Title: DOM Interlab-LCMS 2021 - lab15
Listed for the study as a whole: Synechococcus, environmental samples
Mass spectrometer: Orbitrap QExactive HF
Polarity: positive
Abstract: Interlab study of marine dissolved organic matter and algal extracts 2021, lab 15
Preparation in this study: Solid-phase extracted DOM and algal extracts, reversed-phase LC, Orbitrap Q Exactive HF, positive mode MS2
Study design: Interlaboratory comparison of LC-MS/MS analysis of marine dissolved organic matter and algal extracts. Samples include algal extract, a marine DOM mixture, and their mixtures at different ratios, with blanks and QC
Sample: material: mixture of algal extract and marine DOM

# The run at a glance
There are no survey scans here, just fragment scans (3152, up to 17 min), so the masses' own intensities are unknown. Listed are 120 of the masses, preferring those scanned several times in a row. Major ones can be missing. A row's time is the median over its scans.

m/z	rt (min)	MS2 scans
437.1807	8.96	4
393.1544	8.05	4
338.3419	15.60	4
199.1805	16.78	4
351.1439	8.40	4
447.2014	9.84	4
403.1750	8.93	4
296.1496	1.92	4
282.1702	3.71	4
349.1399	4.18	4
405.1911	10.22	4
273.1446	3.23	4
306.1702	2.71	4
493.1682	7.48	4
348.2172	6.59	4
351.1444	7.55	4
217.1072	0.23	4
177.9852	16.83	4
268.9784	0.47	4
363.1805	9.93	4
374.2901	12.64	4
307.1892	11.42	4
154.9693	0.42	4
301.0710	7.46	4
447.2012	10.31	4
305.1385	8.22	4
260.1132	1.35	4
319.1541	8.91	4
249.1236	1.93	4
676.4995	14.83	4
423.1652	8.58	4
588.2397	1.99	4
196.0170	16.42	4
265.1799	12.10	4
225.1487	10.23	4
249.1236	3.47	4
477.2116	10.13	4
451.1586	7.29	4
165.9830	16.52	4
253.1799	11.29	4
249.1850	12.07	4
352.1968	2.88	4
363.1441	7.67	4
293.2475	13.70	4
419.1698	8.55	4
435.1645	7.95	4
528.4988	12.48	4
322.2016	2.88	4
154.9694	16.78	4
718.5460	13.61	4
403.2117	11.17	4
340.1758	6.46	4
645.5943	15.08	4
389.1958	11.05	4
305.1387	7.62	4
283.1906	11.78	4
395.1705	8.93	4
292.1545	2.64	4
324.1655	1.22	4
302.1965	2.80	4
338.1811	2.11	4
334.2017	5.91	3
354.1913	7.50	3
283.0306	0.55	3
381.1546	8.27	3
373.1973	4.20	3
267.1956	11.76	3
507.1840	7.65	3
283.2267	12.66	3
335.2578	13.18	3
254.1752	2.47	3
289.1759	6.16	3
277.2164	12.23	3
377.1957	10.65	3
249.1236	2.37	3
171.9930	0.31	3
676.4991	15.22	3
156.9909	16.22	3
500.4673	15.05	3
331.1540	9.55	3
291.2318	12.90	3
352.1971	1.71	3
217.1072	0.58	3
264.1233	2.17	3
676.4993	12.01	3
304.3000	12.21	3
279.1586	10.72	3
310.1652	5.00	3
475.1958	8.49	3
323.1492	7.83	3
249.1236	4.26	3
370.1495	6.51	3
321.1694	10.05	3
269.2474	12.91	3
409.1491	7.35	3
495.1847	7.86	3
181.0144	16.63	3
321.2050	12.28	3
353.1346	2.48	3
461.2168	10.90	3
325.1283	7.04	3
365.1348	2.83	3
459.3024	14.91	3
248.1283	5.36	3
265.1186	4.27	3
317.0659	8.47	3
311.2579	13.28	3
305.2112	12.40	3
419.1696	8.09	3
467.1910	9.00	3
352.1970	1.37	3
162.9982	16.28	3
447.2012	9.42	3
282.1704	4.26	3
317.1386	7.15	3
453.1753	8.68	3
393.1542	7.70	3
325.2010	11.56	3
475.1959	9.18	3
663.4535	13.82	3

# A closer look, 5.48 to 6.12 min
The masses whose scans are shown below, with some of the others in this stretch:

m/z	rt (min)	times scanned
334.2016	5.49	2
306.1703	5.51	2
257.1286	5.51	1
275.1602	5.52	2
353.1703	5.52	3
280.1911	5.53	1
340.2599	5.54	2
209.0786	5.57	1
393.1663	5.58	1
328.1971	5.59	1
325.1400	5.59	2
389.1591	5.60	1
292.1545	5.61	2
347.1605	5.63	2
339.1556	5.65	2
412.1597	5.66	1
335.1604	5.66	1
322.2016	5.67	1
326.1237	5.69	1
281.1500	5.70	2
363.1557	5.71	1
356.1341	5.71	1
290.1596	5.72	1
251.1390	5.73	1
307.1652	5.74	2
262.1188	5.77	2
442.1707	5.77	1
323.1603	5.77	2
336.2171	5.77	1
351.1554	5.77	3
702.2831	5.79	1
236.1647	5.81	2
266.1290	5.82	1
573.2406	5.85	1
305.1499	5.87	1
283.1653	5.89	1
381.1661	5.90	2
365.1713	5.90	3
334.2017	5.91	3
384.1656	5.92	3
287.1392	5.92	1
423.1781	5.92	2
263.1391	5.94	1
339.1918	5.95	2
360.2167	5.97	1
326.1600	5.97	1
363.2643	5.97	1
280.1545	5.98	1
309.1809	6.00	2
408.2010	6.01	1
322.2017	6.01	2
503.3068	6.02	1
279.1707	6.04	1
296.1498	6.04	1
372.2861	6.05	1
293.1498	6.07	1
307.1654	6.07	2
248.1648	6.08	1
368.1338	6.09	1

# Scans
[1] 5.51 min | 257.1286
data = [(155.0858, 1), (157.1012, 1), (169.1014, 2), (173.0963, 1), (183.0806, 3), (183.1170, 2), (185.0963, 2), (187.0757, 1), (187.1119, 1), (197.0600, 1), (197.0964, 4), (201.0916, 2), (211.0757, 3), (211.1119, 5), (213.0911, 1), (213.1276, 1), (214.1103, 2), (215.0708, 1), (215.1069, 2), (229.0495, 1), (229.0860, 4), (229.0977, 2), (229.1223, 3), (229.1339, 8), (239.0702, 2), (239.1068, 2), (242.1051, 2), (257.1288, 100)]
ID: Best ion formula, uncertain: C15H17N2O2+.
Peak formulas, by exact mass: 155.0858: C12H11+ | 157.1012: C12H13+ | 169.1014: C13H13+ | 173.0963: C12H13O+ | 183.0806: C13H11O+ | 183.1170: C14H15+ | 185.0963: C13H13O+ | 187.0757: C12H11O2+ | 187.1119: C13H15O+ | 197.0600: C13H9O2+ | 197.0964: C14H13O+ | 201.0916: C13H13O2+ | 211.0757: C14H11O2+ | 213.0911: C14H13O2+ | 214.1103: C13H14N2O+• | 215.1069: C14H15O2+ | 229.0977: C13H13N2O2+ | 229.1339: C14H17N2O+ | 242.1051: C14H14N2O2+• | 257.1288: C15H17N2O2+ precursor

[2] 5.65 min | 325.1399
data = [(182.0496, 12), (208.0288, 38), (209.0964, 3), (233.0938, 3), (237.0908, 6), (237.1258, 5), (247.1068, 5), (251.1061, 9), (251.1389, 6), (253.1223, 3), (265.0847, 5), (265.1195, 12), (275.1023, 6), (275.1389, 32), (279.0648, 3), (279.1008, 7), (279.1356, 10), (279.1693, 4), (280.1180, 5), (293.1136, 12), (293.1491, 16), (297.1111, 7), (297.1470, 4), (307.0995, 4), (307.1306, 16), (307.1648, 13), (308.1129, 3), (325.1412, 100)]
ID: Reads as metal adduct ion.

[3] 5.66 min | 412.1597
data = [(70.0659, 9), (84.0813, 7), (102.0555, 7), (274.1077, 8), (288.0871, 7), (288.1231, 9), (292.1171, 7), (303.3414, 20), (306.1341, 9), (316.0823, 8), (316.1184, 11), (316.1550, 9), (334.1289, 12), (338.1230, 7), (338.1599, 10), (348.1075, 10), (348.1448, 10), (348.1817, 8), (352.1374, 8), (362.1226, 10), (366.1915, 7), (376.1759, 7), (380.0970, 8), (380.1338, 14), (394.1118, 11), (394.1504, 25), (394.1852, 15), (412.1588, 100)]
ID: Neutral losses: H2O to 394.1504, CH4O to 380.1338, CH2O2 + H2O to 348.1448, C2H2O3 to 338.1599. By mass alone: 102.0555 C4H8NO2+, 84.0813 C5H10N+.

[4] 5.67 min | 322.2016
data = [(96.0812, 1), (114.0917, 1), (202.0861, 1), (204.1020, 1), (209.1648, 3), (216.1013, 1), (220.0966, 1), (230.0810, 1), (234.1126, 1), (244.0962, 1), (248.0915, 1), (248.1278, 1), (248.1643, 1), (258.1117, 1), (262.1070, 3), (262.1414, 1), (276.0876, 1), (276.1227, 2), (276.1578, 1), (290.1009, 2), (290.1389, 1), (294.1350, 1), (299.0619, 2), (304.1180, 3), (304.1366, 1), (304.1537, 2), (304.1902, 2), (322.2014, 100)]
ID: Best ion formula, uncertain: C18H28NO4+. The call may need more than this one scan.

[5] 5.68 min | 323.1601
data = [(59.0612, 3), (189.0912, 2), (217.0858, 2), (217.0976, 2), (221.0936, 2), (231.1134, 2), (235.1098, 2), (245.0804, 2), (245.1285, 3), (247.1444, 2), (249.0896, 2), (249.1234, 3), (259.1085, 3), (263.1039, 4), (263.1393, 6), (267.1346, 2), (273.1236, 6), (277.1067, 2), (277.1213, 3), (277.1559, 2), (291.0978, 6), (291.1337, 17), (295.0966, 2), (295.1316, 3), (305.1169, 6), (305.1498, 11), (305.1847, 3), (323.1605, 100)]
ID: Best ion formula, uncertain: C16H23N2O5+.
Peak formulas, by exact mass: 59.0612: C2H7N2+ | 189.0912: C12H13O2+ | 217.0858: C13H13O3+ | 217.0976: C12H13N2O2+ | 221.0936: C11H13N2O3+ | 231.1134: C13H15N2O2+ | 245.1285: C14H17N2O2+ | 247.1444: C14H19N2O2+ | 249.1234: C13H17N2O3+ | 259.1085: C14H15N2O3+ | 263.1039: C13H15N2O4+ | 263.1393: C14H19N2O3+ | 267.1346: C13H19N2O4+ | 273.1236: C15H17N2O3+ | 277.1559: C15H21N2O3+ | 305.1498: C16H21N2O4+ | 323.1605: C16H23N2O5+ precursor

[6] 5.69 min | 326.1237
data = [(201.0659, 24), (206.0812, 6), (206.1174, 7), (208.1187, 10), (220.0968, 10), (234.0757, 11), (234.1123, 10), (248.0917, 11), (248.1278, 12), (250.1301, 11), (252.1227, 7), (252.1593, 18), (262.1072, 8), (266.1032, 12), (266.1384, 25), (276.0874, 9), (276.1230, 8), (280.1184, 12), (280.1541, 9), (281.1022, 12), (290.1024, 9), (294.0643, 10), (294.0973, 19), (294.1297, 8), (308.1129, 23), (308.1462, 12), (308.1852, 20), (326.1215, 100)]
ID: Best ion formula, uncertain: C15H20NO7+.

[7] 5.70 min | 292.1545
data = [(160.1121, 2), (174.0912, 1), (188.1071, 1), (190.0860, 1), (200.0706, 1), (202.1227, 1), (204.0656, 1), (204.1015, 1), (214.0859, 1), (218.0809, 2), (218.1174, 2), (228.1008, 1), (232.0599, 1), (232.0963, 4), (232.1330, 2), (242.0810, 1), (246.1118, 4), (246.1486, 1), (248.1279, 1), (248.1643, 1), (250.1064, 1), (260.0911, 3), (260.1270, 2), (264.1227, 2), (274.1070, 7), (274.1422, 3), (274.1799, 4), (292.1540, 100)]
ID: Composition C16H22NO4+; not identified further. A better scan would help confirm this.

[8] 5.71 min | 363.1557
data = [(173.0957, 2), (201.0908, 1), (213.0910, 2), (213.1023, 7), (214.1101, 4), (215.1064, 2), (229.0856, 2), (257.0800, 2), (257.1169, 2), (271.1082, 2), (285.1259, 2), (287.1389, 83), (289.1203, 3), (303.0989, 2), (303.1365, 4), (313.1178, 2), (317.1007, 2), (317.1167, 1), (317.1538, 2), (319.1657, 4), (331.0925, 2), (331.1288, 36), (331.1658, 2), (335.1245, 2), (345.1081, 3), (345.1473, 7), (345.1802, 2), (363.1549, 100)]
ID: Likely formula C18H22N2O6 ([M+H]+, ion C18H23N2O6+).
Peak formulas, by exact mass: 213.1023: C13H13N2O+ | 287.1389: C16H19N2O3+ | 319.1657: C17H23N2O4+ | 331.1288: C17H19N2O5+ | 363.1549: C18H23N2O6+ precursor

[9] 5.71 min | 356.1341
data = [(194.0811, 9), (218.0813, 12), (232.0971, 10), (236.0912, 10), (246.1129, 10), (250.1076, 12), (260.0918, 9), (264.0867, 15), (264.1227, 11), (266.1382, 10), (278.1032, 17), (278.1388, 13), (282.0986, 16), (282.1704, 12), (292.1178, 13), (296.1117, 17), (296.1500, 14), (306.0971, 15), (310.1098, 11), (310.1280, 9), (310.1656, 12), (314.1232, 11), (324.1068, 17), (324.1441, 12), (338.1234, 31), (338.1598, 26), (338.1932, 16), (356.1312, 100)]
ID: Neutral losses: H2O to 338.1234, C2H2O to 314.1232, CH2O2 + H2O to 292.1178, C6H10O5 to 194.0811.

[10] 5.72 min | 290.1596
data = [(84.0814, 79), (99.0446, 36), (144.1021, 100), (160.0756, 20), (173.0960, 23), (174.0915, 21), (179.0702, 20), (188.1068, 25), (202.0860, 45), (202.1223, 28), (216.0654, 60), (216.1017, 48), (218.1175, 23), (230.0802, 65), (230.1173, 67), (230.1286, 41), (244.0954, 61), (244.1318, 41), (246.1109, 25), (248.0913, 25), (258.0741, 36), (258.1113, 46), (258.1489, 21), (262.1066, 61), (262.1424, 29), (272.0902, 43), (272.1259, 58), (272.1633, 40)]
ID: Neutral losses: C6H10O4 to 144.1021. By mass alone: 144.1021 C7H14NO2+, 99.0446 C5H7O2+, 84.0814 C5H10N+.

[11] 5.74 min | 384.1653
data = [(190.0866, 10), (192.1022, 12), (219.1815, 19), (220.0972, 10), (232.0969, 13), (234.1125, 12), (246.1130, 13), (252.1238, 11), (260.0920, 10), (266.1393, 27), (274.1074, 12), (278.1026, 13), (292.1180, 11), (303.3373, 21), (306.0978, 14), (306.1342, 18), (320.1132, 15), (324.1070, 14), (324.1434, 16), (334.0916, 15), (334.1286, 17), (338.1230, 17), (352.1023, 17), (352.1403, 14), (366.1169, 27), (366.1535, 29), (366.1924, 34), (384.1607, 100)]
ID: Best ion formula, uncertain: C18H26NO8+.
Peak formulas, by exact mass: 190.0866: C11H12NO2+ | 192.1022: C11H14NO2+ | 220.0972: C12H14NO3+ | 232.0969: C13H14NO3+ | 234.1125: C13H16NO3+ | 246.1130: C14H16NO3+ | 252.1238: C13H18NO4+ | 266.1393: C14H20NO4+ | 274.1074: C15H16NO4+ | 278.1026: C14H16NO5+ | 292.1180: C15H18NO5+ | 306.0978: C15H16NO6+ | 306.1342: C16H20NO5+ | 320.1132: C16H18NO6+ | 334.1286: C17H20NO6+ | 352.1403: C17H22NO7+

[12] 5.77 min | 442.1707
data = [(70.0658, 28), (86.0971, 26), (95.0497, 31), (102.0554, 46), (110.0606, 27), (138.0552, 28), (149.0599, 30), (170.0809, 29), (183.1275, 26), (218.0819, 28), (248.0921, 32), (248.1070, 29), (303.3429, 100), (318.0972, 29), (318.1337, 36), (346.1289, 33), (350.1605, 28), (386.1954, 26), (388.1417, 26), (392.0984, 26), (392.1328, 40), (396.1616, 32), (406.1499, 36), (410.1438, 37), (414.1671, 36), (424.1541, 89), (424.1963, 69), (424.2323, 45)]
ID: Neutral losses: 2 H2O to 406.1499. By mass alone: 138.0552 C7H8NO2+, 110.0606 C6H8NO+, 102.0554 C4H8NO2+, 95.0497 C6H7O+, 86.0971 C5H12N+, 70.0658 C4H8N+.

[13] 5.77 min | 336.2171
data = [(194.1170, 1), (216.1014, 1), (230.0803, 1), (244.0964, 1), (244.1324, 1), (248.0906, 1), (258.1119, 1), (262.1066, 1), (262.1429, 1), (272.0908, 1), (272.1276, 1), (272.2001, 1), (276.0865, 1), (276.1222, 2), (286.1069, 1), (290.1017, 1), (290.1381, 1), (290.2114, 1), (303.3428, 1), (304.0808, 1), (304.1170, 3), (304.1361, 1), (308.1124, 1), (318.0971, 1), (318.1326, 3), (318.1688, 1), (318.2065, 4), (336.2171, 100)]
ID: Best ion formula, uncertain: C19H30NO4+.

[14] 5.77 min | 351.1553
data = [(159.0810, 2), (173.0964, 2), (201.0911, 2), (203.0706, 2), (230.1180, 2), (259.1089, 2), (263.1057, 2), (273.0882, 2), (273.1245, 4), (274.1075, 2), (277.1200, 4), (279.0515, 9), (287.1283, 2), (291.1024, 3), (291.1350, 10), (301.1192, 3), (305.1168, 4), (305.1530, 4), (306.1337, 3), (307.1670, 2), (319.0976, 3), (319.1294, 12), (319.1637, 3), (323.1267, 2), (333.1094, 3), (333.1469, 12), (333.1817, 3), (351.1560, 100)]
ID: Reads as metal adduct ion.

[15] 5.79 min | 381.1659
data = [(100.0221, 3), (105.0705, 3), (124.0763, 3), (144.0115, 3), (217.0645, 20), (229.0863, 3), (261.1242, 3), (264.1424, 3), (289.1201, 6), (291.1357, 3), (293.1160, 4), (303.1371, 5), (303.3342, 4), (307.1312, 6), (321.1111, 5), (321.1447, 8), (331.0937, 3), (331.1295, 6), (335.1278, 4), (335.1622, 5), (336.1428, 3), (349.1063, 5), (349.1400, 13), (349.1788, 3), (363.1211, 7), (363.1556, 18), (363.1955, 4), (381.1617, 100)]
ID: Neutral losses: H2O to 363.1556, CH4O to 349.1400, CH2O2 to 335.1622, C2H4O2 to 321.1447. By mass alone: 124.0763 C7H10NO+, 105.0705 C8H9+.

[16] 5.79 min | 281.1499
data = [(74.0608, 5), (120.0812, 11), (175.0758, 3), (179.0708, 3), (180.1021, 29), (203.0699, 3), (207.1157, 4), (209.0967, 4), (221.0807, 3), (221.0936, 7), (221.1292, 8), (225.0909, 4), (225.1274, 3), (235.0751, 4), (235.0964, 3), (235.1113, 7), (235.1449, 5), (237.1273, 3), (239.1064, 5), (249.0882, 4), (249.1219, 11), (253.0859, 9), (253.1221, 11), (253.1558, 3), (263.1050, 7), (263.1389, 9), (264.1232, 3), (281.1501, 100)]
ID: Likely formula C14H20N2O4 ([M+H]+, ion C14H21N2O4+).
Peak formulas, by exact mass: 74.0608: C3H8NO+ | 120.0812: C8H10N+ | 175.0758: C11H11O2+ | 179.0708: C10H11O3+ | 180.1021: C10H14NO2+ | 203.0699: C12H11O3+ | 221.0807: C12H13O4+ | 221.0936: C11H13N2O3+ | 221.1292: C12H17N2O2+ | 235.0964: C13H15O4+ | 235.1449: C13H19N2O2+ | 253.1558: C13H21N2O3+ | 263.1389: C14H19N2O3+ | 264.1232: C14H18NO4+ | 281.1501: C14H21N2O4+ precursor

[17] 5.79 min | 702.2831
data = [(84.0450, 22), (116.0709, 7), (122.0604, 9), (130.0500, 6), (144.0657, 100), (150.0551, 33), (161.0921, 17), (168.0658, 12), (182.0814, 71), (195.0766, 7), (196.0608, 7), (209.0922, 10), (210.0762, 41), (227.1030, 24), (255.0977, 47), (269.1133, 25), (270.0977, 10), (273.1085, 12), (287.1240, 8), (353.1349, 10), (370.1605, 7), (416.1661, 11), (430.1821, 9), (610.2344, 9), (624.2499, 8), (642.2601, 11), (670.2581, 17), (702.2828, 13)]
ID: Best ion formula, uncertain: C29H44N5O15+.
Peak formulas, by exact mass: 84.0450: C4H6NO+ | 116.0709: C5H10NO2+ | 122.0604: C7H8NO+ | 130.0500: C5H8NO3+ | 144.0657: C6H10NO3+ | 150.0551: C8H8NO2+ | 161.0921: C6H13N2O3+ | 168.0658: C8H10NO3+ | 182.0814: C9H12NO3+ | 195.0766: C9H11N2O3+ | 196.0608: C9H10NO4+ | 209.0922: C10H13N2O3+ | 210.0762: C10H12NO4+ | 227.1030: C10H15N2O4+ | 255.0977: C11H15N2O5+ | 269.1133: C12H17N2O5+ | 270.0977: C12H16NO6+ | 273.1085: C11H17N2O6+ | 287.1240: C12H19N2O6+ | 353.1349: C16H21N2O7+ | 430.1821: C18H28N3O9+ | 670.2581: C28H40N5O14+ | 702.2828: C29H44N5O15+ precursor

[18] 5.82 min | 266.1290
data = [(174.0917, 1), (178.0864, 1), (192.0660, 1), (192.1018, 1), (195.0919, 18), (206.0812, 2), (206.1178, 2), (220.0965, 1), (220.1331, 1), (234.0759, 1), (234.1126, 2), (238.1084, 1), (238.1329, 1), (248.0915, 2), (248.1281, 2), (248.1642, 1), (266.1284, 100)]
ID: Candidate ion formulas, none certain: C16H16N3O+ 0.19.

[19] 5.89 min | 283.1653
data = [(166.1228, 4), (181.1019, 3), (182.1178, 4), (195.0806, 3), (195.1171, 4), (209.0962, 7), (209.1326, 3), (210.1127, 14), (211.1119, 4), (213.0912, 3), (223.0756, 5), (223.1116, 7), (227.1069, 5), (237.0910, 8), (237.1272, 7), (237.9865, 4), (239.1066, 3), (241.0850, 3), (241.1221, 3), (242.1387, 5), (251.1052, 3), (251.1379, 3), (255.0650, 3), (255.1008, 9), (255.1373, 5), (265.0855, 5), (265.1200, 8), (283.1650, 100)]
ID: Best ion formula, uncertain: C14H23N2O4+.

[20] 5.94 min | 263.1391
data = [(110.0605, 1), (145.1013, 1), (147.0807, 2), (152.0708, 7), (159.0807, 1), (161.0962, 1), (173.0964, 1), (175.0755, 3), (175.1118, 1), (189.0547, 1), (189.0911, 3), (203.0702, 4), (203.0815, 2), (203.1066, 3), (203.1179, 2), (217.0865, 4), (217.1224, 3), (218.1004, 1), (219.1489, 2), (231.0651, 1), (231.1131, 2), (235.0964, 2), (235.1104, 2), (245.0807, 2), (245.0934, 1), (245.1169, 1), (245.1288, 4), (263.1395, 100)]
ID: Best ion formula, uncertain: C14H19N2O3+. The call may need more than this one scan.
Peak formulas, by exact mass: 110.0605: C6H8NO+ | 145.1013: C11H13+ | 147.0807: C10H11O+ | 152.0708: C8H10NO2+ | 159.0807: C11H11O+ | 161.0962: C11H13O+ | 173.0964: C12H13O+ | 175.0755: C11H11O2+ | 175.1118: C12H15O+ | 189.0547: C11H9O3+ | 189.0911: C12H13O2+ | 203.0702: C12H11O3+ | 203.0815: C11H11N2O2+ | 203.1066: C13H15O2+ | 203.1179: C12H15N2O+ | 217.0865: C13H13O3+ | 219.1489: C13H19N2O+ | 231.1131: C13H15N2O2+ | 245.1288: C14H17N2O2+ | 263.1395: C14H19N2O3+ precursor

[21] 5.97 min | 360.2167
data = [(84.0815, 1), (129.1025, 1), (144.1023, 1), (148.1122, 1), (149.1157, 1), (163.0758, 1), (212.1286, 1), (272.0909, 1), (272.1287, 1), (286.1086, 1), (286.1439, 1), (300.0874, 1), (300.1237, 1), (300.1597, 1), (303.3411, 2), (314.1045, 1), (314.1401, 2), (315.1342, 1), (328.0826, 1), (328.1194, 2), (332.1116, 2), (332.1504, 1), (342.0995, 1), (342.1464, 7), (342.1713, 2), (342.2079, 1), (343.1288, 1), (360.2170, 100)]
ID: Best ion formula, uncertain: C21H30NO4+.

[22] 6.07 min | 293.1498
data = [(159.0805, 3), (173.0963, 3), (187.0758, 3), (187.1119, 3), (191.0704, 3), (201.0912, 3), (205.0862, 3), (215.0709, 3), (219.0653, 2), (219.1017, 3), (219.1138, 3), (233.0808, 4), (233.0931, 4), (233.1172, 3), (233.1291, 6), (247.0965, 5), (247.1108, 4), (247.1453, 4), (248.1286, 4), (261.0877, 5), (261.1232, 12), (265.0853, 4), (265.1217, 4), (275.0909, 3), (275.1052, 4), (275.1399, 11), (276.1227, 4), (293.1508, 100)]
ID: Likely formula C15H20N2O4 ([M+H]+, ion C15H21N2O4+).
Peak formulas, by exact mass: 159.0805: C11H11O+ | 173.0963: C12H13O+ | 187.0758: C12H11O2+ | 187.1119: C13H15O+ | 191.0704: C11H11O3+ | 201.0912: C13H13O2+ | 205.0862: C12H13O3+ | 215.0709: C13H11O3+ | 219.0653: C12H11O4+ | 219.1017: C13H15O3+ | 219.1138: C12H15N2O2+ | 233.0808: C13H13O4+ | 233.0931: C12H13N2O3+ | 233.1172: C14H17O3+ | 233.1291: C13H17N2O2+ | 247.0965: C14H15O4+ | 247.1453: C14H19N2O2+ | 248.1286: C14H18NO3+ | 261.1232: C14H17N2O3+ | 275.1399: C15H19N2O3+ | 293.1508: C15H21N2O4+ precursor

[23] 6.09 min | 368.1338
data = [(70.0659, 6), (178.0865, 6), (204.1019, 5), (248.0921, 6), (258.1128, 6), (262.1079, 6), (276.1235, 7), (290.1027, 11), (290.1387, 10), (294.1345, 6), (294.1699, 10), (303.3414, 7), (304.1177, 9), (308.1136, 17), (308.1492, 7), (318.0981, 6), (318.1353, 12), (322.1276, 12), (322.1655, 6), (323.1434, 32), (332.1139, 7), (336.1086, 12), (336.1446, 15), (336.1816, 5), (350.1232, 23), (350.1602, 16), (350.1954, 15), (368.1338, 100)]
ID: Best ion formula, uncertain: C17H22NO8+. The call may need more than this one scan.
Peak formulas, by exact mass: 70.0659: C4H8N+ | 178.0865: C10H12NO2+ | 204.1019: C12H14NO2+ | 248.0921: C13H14NO4+ | 258.1128: C15H16NO3+ | 262.1079: C14H16NO4+ | 276.1235: C15H18NO4+ | 290.1027: C15H16NO5+ | 290.1387: C16H20NO4+ | 294.1345: C15H20NO5+ | 308.1136: C15H18NO6+ | 318.0981: C16H16NO6+ | 332.1139: C17H18NO6+ | 336.1086: C16H18NO7+ | 368.1338: C17H22NO8+ precursor

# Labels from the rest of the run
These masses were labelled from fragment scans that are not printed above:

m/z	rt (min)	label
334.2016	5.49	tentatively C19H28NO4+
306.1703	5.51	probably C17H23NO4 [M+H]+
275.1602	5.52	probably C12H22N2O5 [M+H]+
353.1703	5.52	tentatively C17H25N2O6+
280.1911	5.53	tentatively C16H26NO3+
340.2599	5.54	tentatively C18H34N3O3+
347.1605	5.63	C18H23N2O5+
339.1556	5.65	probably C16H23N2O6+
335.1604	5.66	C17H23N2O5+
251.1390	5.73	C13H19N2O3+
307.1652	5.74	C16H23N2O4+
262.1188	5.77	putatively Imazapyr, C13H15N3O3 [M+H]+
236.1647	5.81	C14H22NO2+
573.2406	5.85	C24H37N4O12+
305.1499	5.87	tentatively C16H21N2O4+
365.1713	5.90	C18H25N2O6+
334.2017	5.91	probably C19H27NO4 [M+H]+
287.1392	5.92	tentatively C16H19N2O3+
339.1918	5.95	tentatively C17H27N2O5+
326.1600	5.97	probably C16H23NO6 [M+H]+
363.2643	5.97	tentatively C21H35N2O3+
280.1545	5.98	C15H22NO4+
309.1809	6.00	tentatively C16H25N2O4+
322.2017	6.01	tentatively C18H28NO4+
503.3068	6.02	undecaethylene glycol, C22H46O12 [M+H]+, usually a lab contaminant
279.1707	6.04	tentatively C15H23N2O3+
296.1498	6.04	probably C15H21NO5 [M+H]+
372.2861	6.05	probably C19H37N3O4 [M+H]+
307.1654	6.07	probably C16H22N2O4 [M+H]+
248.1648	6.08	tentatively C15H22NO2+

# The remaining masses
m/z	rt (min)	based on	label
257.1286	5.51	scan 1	tentatively C15H17N2O2+
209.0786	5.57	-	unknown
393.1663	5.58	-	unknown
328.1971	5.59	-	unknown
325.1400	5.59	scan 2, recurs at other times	probably a metal adduct ion (perhaps background, or a peak's tail)
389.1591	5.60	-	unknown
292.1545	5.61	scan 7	probably C16H22NO4+
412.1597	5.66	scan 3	unknown
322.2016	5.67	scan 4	tentatively C18H28NO4+
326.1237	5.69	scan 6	tentatively C15H20NO7+
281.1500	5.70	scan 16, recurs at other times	probably C14H20N2O4 [M+H]+ (perhaps background, or a peak's tail)
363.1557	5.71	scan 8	probably C18H22N2O6 [M+H]+
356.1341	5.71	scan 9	unknown
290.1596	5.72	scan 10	unknown
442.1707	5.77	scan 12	unknown
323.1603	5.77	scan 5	tentatively C16H23N2O5+
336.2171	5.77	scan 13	tentatively C19H30NO4+
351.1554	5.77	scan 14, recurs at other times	probably a metal adduct ion (perhaps background, or a peak's tail)
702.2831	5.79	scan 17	tentatively C29H44N5O15+
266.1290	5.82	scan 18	unknown
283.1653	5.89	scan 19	tentatively C14H23N2O4+
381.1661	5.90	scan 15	unknown
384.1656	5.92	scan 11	tentatively C18H26NO8+
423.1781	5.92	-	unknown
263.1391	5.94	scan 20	tentatively C14H19N2O3+
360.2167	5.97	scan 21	tentatively C21H30NO4+
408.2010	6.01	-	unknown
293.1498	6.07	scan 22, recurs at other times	probably C15H20N2O4 [M+H]+ (perhaps background, or a peak's tail)
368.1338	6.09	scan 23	tentatively C17H22NO8+